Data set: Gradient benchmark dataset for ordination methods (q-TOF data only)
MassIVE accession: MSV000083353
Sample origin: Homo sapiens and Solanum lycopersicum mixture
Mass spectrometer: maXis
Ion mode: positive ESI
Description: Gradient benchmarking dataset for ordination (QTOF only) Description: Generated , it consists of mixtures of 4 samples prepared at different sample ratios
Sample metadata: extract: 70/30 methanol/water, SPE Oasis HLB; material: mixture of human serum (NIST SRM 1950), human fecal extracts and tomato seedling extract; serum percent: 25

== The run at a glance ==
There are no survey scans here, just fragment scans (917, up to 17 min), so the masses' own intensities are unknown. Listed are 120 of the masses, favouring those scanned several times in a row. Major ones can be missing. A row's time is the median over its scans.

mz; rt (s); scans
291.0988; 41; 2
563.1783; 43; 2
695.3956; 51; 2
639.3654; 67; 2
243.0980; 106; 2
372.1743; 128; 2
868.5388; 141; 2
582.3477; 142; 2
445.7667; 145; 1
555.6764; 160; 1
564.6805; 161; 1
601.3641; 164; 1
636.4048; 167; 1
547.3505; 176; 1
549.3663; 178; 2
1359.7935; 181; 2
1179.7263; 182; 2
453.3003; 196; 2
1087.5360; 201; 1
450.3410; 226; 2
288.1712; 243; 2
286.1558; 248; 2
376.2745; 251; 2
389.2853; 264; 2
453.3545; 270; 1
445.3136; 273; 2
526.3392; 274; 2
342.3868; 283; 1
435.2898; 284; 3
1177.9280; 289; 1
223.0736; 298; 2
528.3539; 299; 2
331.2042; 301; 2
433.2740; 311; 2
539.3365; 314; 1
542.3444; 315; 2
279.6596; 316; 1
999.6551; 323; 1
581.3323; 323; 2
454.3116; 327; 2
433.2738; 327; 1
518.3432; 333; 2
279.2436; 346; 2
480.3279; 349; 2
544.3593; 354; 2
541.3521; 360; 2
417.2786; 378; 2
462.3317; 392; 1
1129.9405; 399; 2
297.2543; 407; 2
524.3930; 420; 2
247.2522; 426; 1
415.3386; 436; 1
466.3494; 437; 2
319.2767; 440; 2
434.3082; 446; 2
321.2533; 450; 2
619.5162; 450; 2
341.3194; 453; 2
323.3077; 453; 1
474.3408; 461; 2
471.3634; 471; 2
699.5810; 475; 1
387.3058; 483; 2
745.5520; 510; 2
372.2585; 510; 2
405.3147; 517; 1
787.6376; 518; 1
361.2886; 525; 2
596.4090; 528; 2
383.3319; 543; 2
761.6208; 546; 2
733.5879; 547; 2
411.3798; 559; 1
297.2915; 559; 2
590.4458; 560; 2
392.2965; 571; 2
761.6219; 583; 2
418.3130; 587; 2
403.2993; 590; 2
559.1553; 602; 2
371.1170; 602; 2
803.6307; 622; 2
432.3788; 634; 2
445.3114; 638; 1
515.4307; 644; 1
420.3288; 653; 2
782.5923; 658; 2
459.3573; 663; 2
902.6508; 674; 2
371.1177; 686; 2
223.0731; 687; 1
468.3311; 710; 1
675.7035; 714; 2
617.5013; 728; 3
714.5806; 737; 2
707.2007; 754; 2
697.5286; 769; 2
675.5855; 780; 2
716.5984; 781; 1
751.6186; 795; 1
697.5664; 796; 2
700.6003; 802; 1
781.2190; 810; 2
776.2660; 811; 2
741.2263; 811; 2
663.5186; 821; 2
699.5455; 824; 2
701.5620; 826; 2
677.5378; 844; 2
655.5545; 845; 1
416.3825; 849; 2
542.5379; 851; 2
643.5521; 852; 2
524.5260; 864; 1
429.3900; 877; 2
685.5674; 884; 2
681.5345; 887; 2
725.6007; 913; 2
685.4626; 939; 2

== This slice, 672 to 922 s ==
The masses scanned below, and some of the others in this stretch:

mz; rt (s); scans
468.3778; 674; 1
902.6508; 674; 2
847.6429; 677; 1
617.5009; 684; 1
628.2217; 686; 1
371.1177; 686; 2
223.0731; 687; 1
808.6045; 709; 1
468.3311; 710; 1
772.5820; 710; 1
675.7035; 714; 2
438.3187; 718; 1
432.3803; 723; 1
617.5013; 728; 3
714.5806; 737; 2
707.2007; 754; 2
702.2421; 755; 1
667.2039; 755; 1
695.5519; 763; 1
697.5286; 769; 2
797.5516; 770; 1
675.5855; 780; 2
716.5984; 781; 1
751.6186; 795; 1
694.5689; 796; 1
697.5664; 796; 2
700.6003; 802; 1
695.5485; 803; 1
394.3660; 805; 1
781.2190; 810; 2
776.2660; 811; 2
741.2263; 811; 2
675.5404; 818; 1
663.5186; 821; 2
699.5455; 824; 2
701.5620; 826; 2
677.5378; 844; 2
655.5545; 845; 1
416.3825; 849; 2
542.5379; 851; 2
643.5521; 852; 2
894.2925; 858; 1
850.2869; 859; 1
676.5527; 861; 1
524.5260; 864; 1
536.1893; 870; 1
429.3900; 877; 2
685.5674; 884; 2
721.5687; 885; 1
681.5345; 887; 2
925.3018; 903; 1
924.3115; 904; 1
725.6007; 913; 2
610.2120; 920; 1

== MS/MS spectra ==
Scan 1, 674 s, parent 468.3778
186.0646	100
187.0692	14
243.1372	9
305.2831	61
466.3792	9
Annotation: Tentative composition C29H51NNaO2+. This ion alone may not settle the call.

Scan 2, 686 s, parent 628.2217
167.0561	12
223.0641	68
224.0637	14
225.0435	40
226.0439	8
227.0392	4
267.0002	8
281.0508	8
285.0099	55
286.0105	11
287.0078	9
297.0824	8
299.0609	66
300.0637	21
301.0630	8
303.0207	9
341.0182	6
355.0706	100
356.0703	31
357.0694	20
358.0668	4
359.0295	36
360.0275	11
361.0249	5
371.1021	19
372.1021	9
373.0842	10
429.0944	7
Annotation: Likely siloxane background ion.

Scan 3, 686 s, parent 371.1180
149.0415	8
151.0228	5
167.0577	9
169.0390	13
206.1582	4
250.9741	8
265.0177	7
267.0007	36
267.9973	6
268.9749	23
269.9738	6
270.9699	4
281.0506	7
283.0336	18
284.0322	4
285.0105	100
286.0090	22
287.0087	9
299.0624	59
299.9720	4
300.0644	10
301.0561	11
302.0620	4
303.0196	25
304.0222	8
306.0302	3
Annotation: Likely siloxane background ion.

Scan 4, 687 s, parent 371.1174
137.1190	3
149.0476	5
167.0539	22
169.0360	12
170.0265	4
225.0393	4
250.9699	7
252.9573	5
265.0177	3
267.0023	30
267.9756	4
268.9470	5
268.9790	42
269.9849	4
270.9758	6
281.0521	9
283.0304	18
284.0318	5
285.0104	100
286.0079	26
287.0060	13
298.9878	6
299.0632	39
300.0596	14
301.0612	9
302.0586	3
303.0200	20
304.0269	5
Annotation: Likely siloxane background ion.

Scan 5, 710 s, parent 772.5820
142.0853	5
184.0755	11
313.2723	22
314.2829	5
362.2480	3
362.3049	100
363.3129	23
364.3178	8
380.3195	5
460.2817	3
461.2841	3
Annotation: C43H83NO8P+; most likely C43H82NO8P as [M+H]+. No structure assigned.
Assigned peaks: m/z 142.0853 C7H12NO2+; m/z 184.0755 C12H10NO+; m/z 313.2723 C19H37O3+; m/z 314.2829 C22H36N+; m/z 362.3049 C23H40NO2+
Possible structures for C43H82NO8P [M+H]+ (probability): CCCCCC=CCC=CCCCCCCCCCCCC(=O)NCCOP(=O)(O)OCC(O)COC(=O)CCCCCCCCCCCCCCC (24%); CCCCCC=CCC=CCCCCCCCCCC(=O)NCCOP(=O)(O)OCC(O)COC(=O)CCCCCCCCCCCCCCCCC (8%); CCCCCC=CCC=CCCCCCCCC(=O)NCCOP(=O)(O)OCC(O)COC(=O)CCCCCCCCCCCCCCCCCCC (6%); not listed (62%)

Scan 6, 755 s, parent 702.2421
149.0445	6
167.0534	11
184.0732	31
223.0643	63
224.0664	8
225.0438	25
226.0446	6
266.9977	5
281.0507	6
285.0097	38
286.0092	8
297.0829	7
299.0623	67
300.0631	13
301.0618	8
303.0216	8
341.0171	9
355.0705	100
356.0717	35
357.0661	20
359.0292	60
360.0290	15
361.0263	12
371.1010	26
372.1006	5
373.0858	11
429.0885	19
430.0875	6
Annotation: Likely siloxane background ion.

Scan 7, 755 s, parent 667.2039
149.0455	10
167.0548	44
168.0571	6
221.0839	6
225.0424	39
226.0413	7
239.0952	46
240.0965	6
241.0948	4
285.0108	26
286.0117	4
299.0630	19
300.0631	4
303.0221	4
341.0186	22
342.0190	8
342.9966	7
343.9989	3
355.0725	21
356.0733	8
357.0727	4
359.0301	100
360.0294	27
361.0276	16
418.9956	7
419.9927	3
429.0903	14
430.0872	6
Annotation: Likely siloxane background ion.

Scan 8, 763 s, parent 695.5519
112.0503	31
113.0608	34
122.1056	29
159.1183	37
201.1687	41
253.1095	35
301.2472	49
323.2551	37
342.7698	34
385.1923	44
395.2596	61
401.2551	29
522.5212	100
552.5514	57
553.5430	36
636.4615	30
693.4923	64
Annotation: Likely inorganic or metal-containing ion. A better scan would help confirm this.

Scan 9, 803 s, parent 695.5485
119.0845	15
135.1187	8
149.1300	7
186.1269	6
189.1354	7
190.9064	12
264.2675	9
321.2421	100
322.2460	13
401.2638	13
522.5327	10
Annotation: Tentatively the lipid PE-Cer 35:0;O3 (C37H77N2O7P, [M+H]+). What was isolated is the M+2 isotope of that ion.

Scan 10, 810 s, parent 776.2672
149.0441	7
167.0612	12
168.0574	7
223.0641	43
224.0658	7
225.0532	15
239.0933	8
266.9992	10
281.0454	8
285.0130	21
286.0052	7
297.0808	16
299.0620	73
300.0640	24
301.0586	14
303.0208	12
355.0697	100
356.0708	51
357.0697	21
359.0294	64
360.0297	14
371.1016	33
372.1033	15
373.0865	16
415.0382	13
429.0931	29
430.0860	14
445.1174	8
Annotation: Likely siloxane background ion. A better scan would help confirm this.

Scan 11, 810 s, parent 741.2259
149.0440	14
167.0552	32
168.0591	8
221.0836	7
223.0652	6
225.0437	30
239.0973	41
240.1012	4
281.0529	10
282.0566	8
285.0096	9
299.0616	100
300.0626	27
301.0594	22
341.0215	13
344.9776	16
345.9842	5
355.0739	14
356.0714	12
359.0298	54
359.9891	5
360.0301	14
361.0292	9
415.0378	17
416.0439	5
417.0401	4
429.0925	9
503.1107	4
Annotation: Likely siloxane background ion.

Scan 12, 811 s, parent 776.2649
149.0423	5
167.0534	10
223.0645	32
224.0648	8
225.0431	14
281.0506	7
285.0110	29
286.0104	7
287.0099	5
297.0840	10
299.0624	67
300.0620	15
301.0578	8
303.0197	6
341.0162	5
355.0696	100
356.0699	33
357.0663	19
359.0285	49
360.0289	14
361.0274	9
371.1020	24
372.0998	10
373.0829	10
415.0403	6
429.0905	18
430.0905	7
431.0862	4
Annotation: Likely siloxane background ion.

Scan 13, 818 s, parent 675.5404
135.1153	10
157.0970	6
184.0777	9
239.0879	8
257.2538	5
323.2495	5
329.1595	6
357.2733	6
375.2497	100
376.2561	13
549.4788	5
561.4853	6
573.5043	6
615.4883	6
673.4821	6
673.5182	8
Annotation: Tentative composition C37H76N2O6P+.

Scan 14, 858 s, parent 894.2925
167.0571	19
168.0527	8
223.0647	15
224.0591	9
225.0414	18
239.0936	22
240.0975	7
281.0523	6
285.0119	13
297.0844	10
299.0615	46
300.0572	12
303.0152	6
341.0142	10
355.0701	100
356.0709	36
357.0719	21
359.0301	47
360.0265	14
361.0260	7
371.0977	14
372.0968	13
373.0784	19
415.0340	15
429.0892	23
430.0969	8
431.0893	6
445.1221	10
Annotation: Likely siloxane background ion.

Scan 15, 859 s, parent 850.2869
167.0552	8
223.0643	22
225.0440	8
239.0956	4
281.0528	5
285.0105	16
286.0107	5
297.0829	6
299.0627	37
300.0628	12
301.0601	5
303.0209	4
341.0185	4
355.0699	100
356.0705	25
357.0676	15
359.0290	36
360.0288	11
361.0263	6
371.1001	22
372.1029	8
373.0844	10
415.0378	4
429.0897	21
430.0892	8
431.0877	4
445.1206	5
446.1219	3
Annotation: Likely siloxane background ion.

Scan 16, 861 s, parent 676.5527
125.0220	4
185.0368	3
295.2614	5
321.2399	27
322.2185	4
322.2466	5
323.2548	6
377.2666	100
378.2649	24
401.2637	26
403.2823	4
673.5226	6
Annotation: Tentative composition C41H74NO6+.
Assigned peaks: m/z 295.2614 C19H35O2+; m/z 321.2399 C20H33O3+; m/z 323.2548 C20H35O3+; m/z 377.2666 C23H37O4+; m/z 378.2649 C22H36NO4+; m/z 403.2823 C25H39O4+

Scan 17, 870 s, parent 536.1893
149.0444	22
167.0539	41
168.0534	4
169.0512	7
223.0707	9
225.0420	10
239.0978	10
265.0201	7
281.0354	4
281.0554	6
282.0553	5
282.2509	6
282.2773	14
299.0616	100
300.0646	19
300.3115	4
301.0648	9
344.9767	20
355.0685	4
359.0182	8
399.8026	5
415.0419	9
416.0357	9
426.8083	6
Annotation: Likely siloxane background ion.

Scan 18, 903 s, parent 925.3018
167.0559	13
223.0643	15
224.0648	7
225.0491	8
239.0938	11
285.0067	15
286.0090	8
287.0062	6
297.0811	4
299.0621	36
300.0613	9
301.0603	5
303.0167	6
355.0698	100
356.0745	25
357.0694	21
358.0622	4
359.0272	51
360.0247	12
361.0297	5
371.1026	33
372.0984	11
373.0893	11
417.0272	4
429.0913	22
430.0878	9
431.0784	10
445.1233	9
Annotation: Likely siloxane background ion.

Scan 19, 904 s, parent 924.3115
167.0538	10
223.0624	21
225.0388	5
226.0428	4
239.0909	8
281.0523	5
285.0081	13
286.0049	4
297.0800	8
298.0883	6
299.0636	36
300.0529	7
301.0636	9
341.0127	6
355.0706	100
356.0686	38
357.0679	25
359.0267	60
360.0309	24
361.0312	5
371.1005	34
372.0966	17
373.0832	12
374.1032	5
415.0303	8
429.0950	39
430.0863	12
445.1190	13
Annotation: Likely siloxane background ion.

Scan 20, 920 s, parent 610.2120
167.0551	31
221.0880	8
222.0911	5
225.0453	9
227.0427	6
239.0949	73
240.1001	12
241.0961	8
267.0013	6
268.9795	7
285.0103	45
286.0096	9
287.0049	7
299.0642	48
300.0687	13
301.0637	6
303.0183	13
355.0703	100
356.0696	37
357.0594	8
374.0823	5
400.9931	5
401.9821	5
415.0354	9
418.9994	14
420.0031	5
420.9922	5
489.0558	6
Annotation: Likely siloxane background ion.

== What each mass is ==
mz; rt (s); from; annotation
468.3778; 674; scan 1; tentatively C29H51NNaO2+
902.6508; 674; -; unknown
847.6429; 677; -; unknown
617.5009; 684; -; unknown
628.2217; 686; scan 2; probably a siloxane background ion
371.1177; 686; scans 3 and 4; probably a siloxane background ion
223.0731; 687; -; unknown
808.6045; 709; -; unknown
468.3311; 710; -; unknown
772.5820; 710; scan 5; probably C43H82NO8P [M+H]+
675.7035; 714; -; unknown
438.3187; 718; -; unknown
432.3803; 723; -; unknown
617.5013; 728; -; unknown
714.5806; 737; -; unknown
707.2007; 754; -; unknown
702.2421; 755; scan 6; probably a siloxane background ion
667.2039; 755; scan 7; probably a siloxane background ion
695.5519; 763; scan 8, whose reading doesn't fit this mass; unknown
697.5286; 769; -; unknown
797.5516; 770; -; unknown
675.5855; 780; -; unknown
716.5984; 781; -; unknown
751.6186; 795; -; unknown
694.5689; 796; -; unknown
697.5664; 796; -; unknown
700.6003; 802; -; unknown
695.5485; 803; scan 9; perhaps an isotope peak of C37H78N2O7P+
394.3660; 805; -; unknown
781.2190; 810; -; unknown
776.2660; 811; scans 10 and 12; probably a siloxane background ion
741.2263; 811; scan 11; probably a siloxane background ion
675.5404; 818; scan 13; tentatively C37H76N2O6P+
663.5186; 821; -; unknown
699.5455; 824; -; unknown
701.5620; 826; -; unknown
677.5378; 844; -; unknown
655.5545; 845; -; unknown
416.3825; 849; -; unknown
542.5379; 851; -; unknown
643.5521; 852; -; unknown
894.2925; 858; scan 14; probably a siloxane background ion
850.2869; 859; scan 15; probably a siloxane background ion
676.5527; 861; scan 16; tentatively C41H74NO6+
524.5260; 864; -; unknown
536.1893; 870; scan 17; probably a siloxane background ion
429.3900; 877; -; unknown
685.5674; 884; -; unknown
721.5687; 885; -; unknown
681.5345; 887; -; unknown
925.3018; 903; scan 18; probably a siloxane background ion
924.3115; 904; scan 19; probably a siloxane background ion
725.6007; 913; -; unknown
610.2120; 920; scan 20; probably a siloxane background ion